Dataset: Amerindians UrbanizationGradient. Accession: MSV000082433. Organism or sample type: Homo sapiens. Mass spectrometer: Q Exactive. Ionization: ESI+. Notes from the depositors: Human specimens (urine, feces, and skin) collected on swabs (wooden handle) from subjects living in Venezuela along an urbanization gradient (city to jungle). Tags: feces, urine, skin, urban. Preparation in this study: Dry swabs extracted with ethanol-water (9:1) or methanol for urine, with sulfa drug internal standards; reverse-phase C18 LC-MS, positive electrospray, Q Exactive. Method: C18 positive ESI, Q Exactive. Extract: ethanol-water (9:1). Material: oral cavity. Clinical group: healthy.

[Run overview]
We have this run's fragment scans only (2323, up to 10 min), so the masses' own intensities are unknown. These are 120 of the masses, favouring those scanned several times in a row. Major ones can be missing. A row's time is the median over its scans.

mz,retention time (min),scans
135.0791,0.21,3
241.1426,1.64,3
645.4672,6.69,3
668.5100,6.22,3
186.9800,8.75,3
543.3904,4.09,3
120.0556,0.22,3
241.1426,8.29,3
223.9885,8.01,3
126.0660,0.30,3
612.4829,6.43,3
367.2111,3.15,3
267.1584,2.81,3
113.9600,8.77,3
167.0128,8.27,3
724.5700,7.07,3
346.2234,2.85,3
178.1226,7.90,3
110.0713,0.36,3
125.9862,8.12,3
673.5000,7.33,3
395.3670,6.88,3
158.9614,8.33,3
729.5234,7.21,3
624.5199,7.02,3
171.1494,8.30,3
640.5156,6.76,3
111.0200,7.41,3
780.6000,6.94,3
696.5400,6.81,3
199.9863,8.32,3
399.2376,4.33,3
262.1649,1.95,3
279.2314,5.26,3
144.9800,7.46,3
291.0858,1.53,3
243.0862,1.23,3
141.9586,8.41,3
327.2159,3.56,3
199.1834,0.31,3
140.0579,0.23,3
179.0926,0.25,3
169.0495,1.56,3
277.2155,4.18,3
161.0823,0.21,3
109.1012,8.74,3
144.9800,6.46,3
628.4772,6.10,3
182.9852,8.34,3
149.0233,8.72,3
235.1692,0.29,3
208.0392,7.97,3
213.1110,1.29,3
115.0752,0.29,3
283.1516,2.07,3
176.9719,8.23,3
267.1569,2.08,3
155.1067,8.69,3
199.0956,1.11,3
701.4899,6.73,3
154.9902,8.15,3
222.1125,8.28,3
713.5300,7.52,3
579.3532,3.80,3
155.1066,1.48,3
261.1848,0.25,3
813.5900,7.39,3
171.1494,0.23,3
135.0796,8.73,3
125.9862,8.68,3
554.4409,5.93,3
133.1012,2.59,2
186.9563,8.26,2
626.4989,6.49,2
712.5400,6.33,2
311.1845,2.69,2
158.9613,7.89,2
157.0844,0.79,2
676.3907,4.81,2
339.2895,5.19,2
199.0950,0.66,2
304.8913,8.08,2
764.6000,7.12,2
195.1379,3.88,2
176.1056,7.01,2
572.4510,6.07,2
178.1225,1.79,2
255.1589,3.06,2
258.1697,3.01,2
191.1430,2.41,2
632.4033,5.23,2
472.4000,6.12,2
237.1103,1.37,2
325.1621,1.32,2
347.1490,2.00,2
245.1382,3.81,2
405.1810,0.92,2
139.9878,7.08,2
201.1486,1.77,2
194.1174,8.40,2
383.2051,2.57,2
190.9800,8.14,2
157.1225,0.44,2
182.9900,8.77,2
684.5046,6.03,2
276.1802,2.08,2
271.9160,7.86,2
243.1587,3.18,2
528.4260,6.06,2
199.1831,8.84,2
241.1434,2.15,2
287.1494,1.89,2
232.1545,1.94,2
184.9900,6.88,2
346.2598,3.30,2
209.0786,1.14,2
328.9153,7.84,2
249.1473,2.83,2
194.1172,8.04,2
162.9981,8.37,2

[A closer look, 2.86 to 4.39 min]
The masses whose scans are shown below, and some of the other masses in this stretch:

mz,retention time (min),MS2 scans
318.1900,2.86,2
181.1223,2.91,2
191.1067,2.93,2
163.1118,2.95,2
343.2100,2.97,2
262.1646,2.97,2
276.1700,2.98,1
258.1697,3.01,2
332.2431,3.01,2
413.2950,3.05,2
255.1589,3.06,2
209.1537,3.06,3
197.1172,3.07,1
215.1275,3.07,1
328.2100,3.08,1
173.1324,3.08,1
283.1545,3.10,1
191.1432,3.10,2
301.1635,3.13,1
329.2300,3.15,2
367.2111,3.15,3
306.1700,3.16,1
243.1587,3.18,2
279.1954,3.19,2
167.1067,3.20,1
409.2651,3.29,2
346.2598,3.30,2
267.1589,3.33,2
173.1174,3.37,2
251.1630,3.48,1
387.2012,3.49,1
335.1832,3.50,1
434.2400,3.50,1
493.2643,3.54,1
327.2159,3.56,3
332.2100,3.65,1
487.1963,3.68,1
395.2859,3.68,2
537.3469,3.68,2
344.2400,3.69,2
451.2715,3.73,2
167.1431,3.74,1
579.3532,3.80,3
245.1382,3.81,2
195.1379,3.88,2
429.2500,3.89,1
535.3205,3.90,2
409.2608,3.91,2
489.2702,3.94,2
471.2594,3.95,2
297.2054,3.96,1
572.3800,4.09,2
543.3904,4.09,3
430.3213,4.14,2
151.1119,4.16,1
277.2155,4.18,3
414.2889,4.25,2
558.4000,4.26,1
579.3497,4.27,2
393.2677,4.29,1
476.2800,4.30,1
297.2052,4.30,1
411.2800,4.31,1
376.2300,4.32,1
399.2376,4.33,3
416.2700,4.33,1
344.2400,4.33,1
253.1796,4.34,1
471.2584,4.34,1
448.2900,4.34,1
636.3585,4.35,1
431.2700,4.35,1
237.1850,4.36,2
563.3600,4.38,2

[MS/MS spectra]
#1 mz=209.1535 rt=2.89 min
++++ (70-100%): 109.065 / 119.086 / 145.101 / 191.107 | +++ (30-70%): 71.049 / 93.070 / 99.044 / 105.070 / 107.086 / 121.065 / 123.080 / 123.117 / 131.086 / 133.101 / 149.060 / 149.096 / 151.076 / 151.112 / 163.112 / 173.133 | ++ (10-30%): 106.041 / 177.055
C13H21O2+; most likely C13H20O2 as [M+H]+. No structure assigned. Estimated probability 0.75.
Annotated peaks:
71.049: C4H7O+
93.070: C7H9+
99.044: C5H7O2+
105.070: C8H9+
106.041: C7H6O+•
107.086: C8H11+
109.065: C7H9O+
119.086: C9H11+ (loss of C4H10O2)
121.065: C8H9O+ (loss of C5H12O)
123.117: C9H15+ (loss of C4H6O2)
131.086: C10H11+
145.101: C11H13+
151.076: C9H11O2+ (loss of C4H10)
151.112: C10H15O+ (loss of C3H6O)
163.112: C11H15O+ (loss of C2H6O)
173.133: C13H17+ (loss of 2 H2O)
Candidates for C13H20O2 [M+H]+, with the chance of each:
CC(=O)C=CC12OC1(C)CCCC2(C)C: 4%
CC(=O)C=CC1C(C)=CC(O)CC1(C)C: 4%
CC(=O)C=CC1C(C)=CCC(O)C1(C)C: 4%
not listed: 88%

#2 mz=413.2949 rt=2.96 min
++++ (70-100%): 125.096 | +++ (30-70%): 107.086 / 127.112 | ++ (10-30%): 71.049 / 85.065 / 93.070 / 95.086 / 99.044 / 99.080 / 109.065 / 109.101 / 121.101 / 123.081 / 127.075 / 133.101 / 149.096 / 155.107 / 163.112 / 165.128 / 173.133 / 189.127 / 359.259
Low-mass fragments fit 173.133 C13H17+, 109.101 C8H13+, 107.086 C8H11+, 95.086 C7H11+, 93.070 C7H9+, 71.049 C4H7O+. Formula: undetermined. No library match.

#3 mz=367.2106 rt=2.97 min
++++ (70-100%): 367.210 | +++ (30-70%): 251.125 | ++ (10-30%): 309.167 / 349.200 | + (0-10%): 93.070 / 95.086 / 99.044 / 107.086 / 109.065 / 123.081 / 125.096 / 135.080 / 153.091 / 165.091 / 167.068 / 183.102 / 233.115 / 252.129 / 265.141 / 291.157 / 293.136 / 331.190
C18H32NaO6+; most likely C18H32O6 as [M+Na]+. No structure assigned. This ion alone may not settle the call. Estimated probability 0.74.
Annotated peaks:
93.070: C7H9+
95.086: C7H11+
99.044: C5H7O2+
107.086: C8H11+
109.065: C7H9O+
165.091: C10H13O2+
167.068: C7H12NaO3+
183.102: C10H15O3+
233.115: C12H18NaO3+
251.125: C12H20NaO4+
265.141: C13H22NaO4+
291.157: C15H24NaO4+ (loss of C3H8O2)
293.136: C14H22NaO5+ (loss of C4H10O)
309.167: C15H26NaO5+ (loss of C3H6O)
349.200: C18H30NaO5+ (loss of H2O)
367.210: C18H32NaO6+ (precursor)

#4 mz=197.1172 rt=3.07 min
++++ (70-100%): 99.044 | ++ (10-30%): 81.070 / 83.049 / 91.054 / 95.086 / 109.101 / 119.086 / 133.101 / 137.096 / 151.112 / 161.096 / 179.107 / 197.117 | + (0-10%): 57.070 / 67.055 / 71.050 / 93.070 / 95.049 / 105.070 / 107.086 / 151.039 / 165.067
Ion formula C11H17O3+; adduct and structure open. Estimated probability 1.00.
Annotated peaks:
57.070: C4H9+
67.055: C5H7+
71.050: C4H7O+
81.070: C6H9+
83.049: C5H7O+
91.054: C7H7+
93.070: C7H9+
95.049: C6H7O+
95.086: C7H11+
99.044: C5H7O2+ (loss of C6H10O)
105.070: C8H9+ (loss of C3H8O3)
107.086: C8H11+ (loss of C3H6O3)
109.101: C8H13+ (loss of C3H4O3)
119.086: C9H11+ (loss of C2H6O3)
137.096: C9H13O+ (loss of C2H4O2)
151.112: C10H15O+ (loss of CH2O2)
161.096: C11H13O+ (loss of 2 H2O)
179.107: C11H15O2+ (loss of H2O)
197.117: C11H17O3+ (precursor)

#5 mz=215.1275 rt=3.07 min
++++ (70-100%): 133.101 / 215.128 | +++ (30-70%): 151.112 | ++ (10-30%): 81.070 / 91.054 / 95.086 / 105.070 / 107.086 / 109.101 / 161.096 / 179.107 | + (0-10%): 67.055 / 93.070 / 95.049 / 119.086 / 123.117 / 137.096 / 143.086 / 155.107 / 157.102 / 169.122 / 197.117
Tentatively the lipid FA 11:2;O2 (C11H18O4, [M+H]+). Estimated probability 0.60.
Annotated peaks:
67.055: C5H7+
81.070: C6H9+
91.054: C7H7+
93.070: C7H9+
95.049: C6H7O+
95.086: C7H11+
105.070: C8H9+
107.086: C8H11+
109.101: C8H13+
119.086: C9H11+
123.117: C9H15+ (loss of C2H4O4)
137.096: C9H13O+ (loss of C2H6O3)
143.086: C11H11+
151.112: C10H15O+ (loss of CH2O2 + H2O)
155.107: C9H15O2+ (loss of C2H4O2)
161.096: C11H13O+ (loss of 3 H2O)
169.122: C10H17O2+ (loss of CH2O2)
179.107: C11H15O2+ (loss of 2 H2O)
197.117: C11H17O3+ (loss of H2O)
215.128: C11H19O4+ (precursor)

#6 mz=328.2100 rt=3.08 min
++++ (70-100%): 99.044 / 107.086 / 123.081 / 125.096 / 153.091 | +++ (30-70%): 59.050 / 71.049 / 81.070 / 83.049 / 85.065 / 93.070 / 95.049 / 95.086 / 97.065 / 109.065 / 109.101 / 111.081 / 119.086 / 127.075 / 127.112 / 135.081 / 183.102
Ion formula C17H30NO5+; adduct and structure open. This ion alone may not settle the call. Estimated probability 0.93.
Annotated peaks:
59.050: C3H7O+
71.049: C4H7O+
81.070: C6H9+
83.049: C5H7O+
85.065: C5H9O+
93.070: C7H9+
95.049: C6H7O+
95.086: C7H11+
97.065: C6H9O+
99.044: C5H7O2+
107.086: C8H11+
109.065: C7H9O+
109.101: C8H13+
111.081: C7H11O+
119.086: C9H11+
127.075: C7H11O2+
127.112: C8H15O+
183.102: C10H15O3+

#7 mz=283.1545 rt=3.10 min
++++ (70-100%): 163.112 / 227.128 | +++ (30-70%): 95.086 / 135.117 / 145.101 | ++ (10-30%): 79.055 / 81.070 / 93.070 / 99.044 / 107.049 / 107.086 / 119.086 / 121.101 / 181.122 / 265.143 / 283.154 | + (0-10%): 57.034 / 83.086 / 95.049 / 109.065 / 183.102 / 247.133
Ion formula C15H23O5+; adduct and structure open. Estimated probability 1.00.
Annotated peaks:
57.034: C3H5O+
79.055: C6H7+
81.070: C6H9+
83.086: C6H11+
93.070: C7H9+
95.049: C6H7O+
95.086: C7H11+
99.044: C5H7O2+
107.049: C7H7O+
107.086: C8H11+
109.065: C7H9O+
119.086: C9H11+
135.117: C10H15+
145.101: C11H13+
163.112: C11H15O+
181.122: C11H17O2+
183.102: C10H15O3+
227.128: C12H19O4+ (loss of C3H4O)
247.133: C15H19O3+ (loss of 2 H2O)
265.143: C15H21O4+ (loss of H2O)
283.154: C15H23O5+ (precursor)

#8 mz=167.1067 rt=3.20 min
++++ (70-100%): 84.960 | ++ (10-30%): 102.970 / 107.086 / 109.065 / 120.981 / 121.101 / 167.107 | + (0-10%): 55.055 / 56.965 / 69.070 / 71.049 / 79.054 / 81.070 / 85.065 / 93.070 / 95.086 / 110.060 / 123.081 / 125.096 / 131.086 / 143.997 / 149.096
C10H15O2+; most likely C10H14O2 as [M+H]+. No structure assigned. Some main peaks are unassigned, so the spectrum may be mixed.

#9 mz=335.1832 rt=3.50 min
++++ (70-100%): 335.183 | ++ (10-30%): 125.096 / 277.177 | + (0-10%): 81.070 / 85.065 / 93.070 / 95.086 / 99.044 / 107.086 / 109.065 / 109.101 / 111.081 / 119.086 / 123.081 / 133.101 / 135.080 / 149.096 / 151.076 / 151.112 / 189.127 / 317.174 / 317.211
Ion formula C17H28NaO5+; adduct and structure open. This ion alone may not settle the call. Estimated probability 0.95.
Annotated peaks:
81.070: C6H9+
85.065: C5H9O+
93.070: C7H9+
95.086: C7H11+
99.044: C5H7O2+
107.086: C8H11+
109.065: C7H9O+
109.101: C8H13+
111.081: C7H11O+
119.086: C9H11+
151.076: C9H11O2+
151.112: C10H15O+
189.127: C13H17O+
277.177: C15H26NaO3+ (loss of C2H2O2)
317.174: C17H26NaO4+ (loss of H2O)
335.183: C17H28NaO5+ (precursor)

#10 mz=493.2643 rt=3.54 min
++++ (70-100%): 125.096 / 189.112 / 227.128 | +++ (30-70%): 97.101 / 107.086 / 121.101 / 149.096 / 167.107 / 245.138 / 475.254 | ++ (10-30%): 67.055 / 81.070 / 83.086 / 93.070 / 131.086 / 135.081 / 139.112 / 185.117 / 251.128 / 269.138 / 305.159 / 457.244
C23H41O11+; most likely C23H40O11 as [M+H]+. No structure assigned. Estimated probability 0.93.
Annotated peaks:
67.055: C5H7+
81.070: C6H9+
83.086: C6H11+
93.070: C7H9+
97.101: C7H13+
107.086: C8H11+
131.086: C10H11+
139.112: C9H15O+
167.107: C10H15O2+
185.117: C10H17O3+
189.112: C9H17O4+
227.128: C12H19O4+
245.138: C12H21O5+
251.128: C14H19O4+
269.138: C14H21O5+
305.159: C14H25O7+
457.244: C23H37O9+ (loss of 2 H2O)
475.254: C23H39O10+ (loss of H2O)

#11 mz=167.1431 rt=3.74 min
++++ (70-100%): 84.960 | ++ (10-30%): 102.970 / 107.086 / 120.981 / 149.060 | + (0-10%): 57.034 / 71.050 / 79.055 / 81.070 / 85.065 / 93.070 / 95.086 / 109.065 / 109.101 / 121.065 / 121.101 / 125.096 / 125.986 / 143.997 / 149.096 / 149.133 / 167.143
C11H19O+; most likely C11H18O as [M+H]+. No structure assigned. Some main peaks are unassigned, so the spectrum may be mixed.

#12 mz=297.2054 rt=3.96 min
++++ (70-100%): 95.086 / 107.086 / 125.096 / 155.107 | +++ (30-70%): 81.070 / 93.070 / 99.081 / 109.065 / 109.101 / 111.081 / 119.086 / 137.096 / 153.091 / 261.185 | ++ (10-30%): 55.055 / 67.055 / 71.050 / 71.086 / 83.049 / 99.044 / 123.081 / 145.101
Tentative composition C17H29O4+. Estimated probability 0.56.
Annotated peaks:
55.055: C4H7+
67.055: C5H7+
71.050: C4H7O+
71.086: C5H11+
81.070: C6H9+
83.049: C5H7O+
93.070: C7H9+
95.086: C7H11+
99.044: C5H7O2+
99.081: C6H11O+
107.086: C8H11+
109.065: C7H9O+
109.101: C8H13+
111.081: C7H11O+
119.086: C9H11+
137.096: C9H13O+
145.101: C11H13+
155.107: C9H15O2+
261.185: C17H25O2+ (loss of 2 H2O)

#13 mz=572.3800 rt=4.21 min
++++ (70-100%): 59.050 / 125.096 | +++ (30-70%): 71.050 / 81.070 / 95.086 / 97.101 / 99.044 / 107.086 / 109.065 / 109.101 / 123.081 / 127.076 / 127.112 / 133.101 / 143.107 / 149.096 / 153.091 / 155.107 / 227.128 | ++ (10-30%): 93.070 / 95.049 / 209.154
Tentatively CC(CCC(=O)O)C1CCC2C3CCC4CC(OC5OC(CO)C(O)C(O)C5O)CCC4(C)C3CC(O)C12C or a related isomer (C30H50O9, [M+NH4]+). A better scan would help confirm this. Estimated probability 0.51.
Annotated peaks:
59.050: C3H7O+
71.050: C4H7O+
81.070: C6H9+
93.070: C7H9+
95.049: C6H7O+
95.086: C7H11+
97.101: C7H13+
99.044: C5H7O2+
107.086: C8H11+
109.065: C7H9O+
109.101: C8H13+
127.076: C7H11O2+
127.112: C8H15O+
143.107: C8H15O2+
155.107: C9H15O2+
209.154: C13H21O2+
227.128: C12H19O4+
Candidates for C30H50O9 [M+NH4]+, with the chance of each:
CC(CCC(=O)O)C1CCC2C3CCC4CC(OC5OC(CO)C(O)C(O)C5O)CCC4(C)C3CC(O)C12C: 19%
CC(CCC(=O)O)C1CCC2C3CC(OC4OC(CO)C(O)C(O)C4O)C4CC(O)CCC4(C)C3CCC12C: 8%
chenodeoxycholic acid-3-O-glucoside, CC(CCC(=O)O)C1CCC2C3C(O)CC4CC(OC5OC(CO)C(O)C(O)C5O)CCC4(C)C3CCC12C: 6%
not listed: 67%

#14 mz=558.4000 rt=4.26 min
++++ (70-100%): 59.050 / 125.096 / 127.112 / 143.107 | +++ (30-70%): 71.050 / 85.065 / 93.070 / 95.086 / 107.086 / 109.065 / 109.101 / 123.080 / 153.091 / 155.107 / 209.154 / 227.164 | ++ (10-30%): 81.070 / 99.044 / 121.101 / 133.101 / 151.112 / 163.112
Candidate ion formulas, none certain: C30H56NO8+ 0.67. Under C30H56NO8+: assigned product ions: 227.164 C13H23O3+, 209.154 C13H21O2+, 163.112 C11H15O+, 155.107 C9H15O2+, 151.112 C10H15O+, 143.107 C8H15O2+, 127.112 C8H15O+, 109.101 C8H13+, 109.065 C7H9O+, 107.086 C8H11+, 99.044 C5H7O2+, 95.086 C7H11+, 93.070 C7H9+, 85.065 C5H9O+, 81.070 C6H9+, 71.050 C4H7O+, 59.050 C3H7O+. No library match.

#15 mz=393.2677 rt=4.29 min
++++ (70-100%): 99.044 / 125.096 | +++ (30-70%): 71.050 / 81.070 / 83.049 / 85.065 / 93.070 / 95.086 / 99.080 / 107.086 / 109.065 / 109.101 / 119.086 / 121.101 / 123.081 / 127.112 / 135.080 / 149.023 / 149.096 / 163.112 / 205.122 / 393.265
Candidate ion formulas, none certain: C20H41O5S+ 0.81. Top candidate: [M+H]+ of C20H40O5S. Under C20H41O5S+: fragments: 205.122 C13H17O2+, 163.112 C11H15O+, 127.112 C8H15O+, 119.086 C9H11+, 109.101 C8H13+, 109.065 C7H9O+, 107.086 C8H11+, 99.080 C6H11O+, 99.044 C5H7O2+, 95.086 C7H11+, 93.070 C7H9+, 85.065 C5H9O+, 83.049 C5H7O+, 81.070 C6H9+, 71.050 C4H7O+. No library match.

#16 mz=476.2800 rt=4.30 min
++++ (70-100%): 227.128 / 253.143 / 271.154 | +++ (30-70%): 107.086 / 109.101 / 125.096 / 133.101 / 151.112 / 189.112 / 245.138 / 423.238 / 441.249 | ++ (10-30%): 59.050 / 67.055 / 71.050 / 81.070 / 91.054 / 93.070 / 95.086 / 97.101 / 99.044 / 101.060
Low-mass fragments fit 109.101 C8H13+, 107.086 C8H11+, 97.101 C7H13+, 95.086 C7H11+, 93.070 C7H9+, 91.054 C7H7+, 81.070 C6H9+, 71.050 C4H7O+, 67.055 C5H7+, 59.050 C3H7O+. Formula: undetermined. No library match.

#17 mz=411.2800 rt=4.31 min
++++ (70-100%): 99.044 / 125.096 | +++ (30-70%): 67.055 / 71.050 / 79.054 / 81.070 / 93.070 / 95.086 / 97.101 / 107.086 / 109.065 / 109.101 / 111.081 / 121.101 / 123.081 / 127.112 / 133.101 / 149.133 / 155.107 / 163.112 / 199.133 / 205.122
Low-mass fragments fit 149.133 C11H17+, 109.101 C8H13+, 107.086 C8H11+, 97.101 C7H13+, 95.086 C7H11+, 93.070 C7H9+, 81.070 C6H9+, 79.054 C6H7+, 71.050 C4H7O+, 67.055 C5H7+. Formula: undetermined. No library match.

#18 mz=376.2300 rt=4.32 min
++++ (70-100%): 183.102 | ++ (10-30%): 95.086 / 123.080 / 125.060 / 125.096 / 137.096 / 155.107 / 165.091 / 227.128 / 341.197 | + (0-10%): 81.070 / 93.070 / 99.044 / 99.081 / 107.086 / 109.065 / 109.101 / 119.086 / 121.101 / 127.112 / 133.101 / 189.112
Candidate ion formulas, none certain: C16H35NNaO7+ 0.78. Top candidate: [M+Na]+ of C16H35NO7. Under C16H35NNaO7+: fragment formulas: 189.112 C9H17O4+, 183.102 C10H15O3+, 165.091 C10H13O2+, 155.107 C9H15O2+, 137.096 C9H13O+, 127.112 C8H15O+, 125.060 C7H9O2+, 119.086 C9H11+, 109.101 C8H13+, 109.065 C7H9O+, 107.086 C8H11+, 99.081 C6H11O+, 99.044 C5H7O2+, 95.086 C7H11+, 93.070 C7H9+, 81.070 C6H9+. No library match.

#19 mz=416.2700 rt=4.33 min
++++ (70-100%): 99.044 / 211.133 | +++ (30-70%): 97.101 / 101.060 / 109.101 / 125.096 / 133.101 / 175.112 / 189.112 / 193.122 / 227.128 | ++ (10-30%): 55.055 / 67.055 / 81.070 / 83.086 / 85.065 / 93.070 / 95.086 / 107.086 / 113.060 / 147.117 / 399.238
Low-mass fragments fit 147.117 C11H15+, 109.101 C8H13+, 107.086 C8H11+, 97.101 C7H13+, 95.086 C7H11+, 93.070 C7H9+, 83.086 C6H11+, 81.070 C6H9+, 67.055 C5H7+, 55.055 C4H7+. Formula: undetermined. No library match.

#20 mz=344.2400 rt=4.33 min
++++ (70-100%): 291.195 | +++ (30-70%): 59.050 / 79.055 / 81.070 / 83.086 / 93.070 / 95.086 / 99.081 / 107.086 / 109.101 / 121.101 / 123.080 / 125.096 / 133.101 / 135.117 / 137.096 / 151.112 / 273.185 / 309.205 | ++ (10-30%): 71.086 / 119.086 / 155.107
Low-mass fragments fit 135.117 C10H15+, 119.086 C9H11+, 109.101 C8H13+, 107.086 C8H11+, 95.086 C7H11+, 93.070 C7H9+, 83.086 C6H11+, 81.070 C6H9+, 79.055 C6H7+, 71.086 C5H11+, 59.050 C3H7O+. Formula: undetermined. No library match.

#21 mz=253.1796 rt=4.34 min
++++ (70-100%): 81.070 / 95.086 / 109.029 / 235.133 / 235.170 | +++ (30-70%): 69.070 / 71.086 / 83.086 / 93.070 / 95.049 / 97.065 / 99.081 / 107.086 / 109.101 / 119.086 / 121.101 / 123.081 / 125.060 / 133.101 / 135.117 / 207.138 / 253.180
C15H25O3+; most likely C15H24O3 as [M+H]+. No structure assigned. Estimated probability 0.82.
Annotated peaks:
69.070: C5H9+
71.086: C5H11+
81.070: C6H9+
83.086: C6H11+
93.070: C7H9+
95.049: C6H7O+
95.086: C7H11+
97.065: C6H9O+
99.081: C6H11O+
107.086: C8H11+
109.029: C6H5O2+
109.101: C8H13+
119.086: C9H11+
125.060: C7H9O2+
135.117: C10H15+
207.138: C13H19O2+ (loss of C2H6O)
235.170: C15H23O2+ (loss of H2O)
253.180: C15H25O3+ (precursor)

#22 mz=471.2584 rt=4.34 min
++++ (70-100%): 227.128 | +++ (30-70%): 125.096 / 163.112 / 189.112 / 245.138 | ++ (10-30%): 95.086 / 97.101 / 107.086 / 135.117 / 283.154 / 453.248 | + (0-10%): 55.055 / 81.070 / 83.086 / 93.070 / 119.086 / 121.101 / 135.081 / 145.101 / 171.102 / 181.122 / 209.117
C24H39O9+; most likely C24H38O9 as [M+H]+. No structure assigned. Estimated probability 0.83.
Annotated peaks:
55.055: C4H7+
81.070: C6H9+
83.086: C6H11+
93.070: C7H9+
95.086: C7H11+
97.101: C7H13+
107.086: C8H11+
119.086: C9H11+
135.117: C10H15+
145.101: C11H13+
163.112: C11H15O+
171.102: C9H15O3+
181.122: C11H17O2+
189.112: C9H17O4+
209.117: C12H17O3+
227.128: C12H19O4+
245.138: C12H21O5+
283.154: C15H23O5+
453.248: C24H37O8+ (loss of H2O)

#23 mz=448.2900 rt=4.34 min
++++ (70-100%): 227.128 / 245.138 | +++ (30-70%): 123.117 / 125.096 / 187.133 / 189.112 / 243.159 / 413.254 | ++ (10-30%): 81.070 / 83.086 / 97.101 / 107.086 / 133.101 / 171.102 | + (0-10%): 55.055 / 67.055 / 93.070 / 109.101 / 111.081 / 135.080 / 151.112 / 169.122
Tentative composition C22H42NO8+.
Annotated peaks:
55.055: C4H7+
67.055: C5H7+
81.070: C6H9+
83.086: C6H11+
93.070: C7H9+
97.101: C7H13+
107.086: C8H11+
109.101: C8H13+
111.081: C7H11O+
123.117: C9H15+
151.112: C10H15O+
169.122: C10H17O2+
171.102: C9H15O3+
187.133: C10H19O3+
189.112: C9H17O4+
227.128: C12H19O4+
243.159: C13H23O4+
245.138: C12H21O5+
413.254: C22H37O7+ (loss of H2O + NH3)

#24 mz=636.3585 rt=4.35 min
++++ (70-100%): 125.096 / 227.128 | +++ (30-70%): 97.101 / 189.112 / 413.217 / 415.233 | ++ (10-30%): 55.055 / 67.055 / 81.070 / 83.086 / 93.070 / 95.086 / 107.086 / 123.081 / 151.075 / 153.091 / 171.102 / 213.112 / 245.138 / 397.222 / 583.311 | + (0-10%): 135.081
Tentative composition C30H54NO13+.
Annotated peaks:
55.055: C4H7+
67.055: C5H7+
81.070: C6H9+
83.086: C6H11+
93.070: C7H9+
95.086: C7H11+
97.101: C7H13+
107.086: C8H11+
151.075: C9H11O2+
171.102: C9H15O3+
189.112: C9H17O4+
213.112: C11H17O4+
227.128: C12H19O4+
245.138: C12H21O5+
397.222: C21H33O7+
413.217: C21H33O8+
415.233: C21H35O8+
583.311: C30H47O11+ (loss of 2 H2O + NH3)

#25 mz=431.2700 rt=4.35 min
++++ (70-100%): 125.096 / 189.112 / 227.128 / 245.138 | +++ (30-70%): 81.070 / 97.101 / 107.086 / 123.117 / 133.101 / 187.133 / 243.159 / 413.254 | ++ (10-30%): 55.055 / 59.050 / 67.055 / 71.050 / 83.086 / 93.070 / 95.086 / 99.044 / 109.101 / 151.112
Low-mass fragments fit 123.117 C9H15+, 109.101 C8H13+, 107.086 C8H11+, 97.101 C7H13+, 95.086 C7H11+, 93.070 C7H9+, 83.086 C6H11+, 81.070 C6H9+, 71.050 C4H7O+, 67.055 C5H7+, 59.050 C3H7O+, 55.055 C4H7+. Formula: undetermined. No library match.

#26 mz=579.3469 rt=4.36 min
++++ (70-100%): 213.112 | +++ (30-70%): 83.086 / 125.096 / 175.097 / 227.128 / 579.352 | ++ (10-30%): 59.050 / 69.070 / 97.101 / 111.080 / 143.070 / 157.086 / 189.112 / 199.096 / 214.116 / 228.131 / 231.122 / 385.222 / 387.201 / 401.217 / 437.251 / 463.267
Low-mass fragments fit 97.101 C7H13+, 83.086 C6H11+, 69.070 C5H9+, 59.050 C3H7O+. Formula: undetermined. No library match.

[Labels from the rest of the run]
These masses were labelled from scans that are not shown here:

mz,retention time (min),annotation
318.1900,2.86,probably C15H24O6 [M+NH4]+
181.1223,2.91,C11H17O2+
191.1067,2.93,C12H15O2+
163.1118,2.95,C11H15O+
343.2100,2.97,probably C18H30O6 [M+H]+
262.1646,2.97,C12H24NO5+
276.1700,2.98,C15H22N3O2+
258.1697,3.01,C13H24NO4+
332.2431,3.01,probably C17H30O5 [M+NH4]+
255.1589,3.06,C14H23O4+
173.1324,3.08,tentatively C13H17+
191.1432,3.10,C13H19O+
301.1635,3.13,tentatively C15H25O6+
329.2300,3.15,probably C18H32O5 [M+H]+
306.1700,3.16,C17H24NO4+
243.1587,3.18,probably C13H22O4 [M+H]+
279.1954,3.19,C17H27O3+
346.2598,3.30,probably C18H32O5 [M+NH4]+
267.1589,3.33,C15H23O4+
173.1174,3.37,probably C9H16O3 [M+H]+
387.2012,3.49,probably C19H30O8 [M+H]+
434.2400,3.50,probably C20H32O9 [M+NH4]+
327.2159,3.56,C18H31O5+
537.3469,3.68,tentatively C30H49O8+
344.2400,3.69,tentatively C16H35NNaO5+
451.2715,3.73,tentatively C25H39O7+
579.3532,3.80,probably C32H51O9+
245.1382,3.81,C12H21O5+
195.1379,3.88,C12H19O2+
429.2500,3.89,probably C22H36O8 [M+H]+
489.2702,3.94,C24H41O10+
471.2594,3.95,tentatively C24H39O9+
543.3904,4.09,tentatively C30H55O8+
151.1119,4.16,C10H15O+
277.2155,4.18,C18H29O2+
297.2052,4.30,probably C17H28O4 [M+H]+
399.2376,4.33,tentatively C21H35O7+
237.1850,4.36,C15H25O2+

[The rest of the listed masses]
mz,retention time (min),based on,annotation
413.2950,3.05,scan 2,unassigned
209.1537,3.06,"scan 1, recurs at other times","probably C13H20O2 [M+H]+ (perhaps background, or a peak's tail)"
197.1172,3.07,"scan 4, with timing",probably [M+H-H2O]+ of the molecule that gives 215.1275 (tentatively FA 11:2;O2)
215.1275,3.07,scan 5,"tentatively FA 11:2;O2, C11H18O4 [M+H]+"
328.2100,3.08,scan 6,probably C17H30NO5+
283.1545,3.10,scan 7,C15H23O5+
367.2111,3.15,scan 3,probably C18H32O6 [M+Na]+
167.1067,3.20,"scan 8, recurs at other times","probably C10H14O2 [M+H]+ (the spectrum may be mixed) (perhaps background, or a peak's tail)"
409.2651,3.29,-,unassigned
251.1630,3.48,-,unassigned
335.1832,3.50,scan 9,probably C17H28NaO5+
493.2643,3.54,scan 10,probably C23H40O11 [M+H]+
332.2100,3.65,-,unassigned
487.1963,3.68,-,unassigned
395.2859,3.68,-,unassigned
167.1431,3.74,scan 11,probably C11H18O [M+H]+ (the spectrum may be mixed)
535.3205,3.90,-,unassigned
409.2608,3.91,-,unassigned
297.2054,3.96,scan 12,tentatively C17H29O4+
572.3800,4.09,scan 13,"tentatively CC(CCC(=O)O)C1CCC2C3CCC4CC(OC5OC(CO)C(O)C(O)C5O)CCC4(C)C3CC(O)C12C or an isomer, C30H50O9 [M+NH4]+"
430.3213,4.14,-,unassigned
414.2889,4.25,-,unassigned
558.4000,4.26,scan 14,unassigned
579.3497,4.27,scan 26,unassigned
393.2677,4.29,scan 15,unassigned
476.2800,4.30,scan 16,unassigned
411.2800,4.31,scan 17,unassigned
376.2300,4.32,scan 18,unassigned
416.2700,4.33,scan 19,unassigned
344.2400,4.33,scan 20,unassigned
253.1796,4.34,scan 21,probably C15H24O3 [M+H]+
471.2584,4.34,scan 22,probably C24H38O9 [M+H]+
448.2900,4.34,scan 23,tentatively C22H42NO8+
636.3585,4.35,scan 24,tentatively C30H54NO13+
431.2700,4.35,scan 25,unassigned
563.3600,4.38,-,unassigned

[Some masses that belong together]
- At 3.07 min, 2 masses probably come from one molecule, tentatively FA 11:2;O2 (C11H18O4): 215.1275 [M+H]+ and 197.1172 [M+H-H2O]+.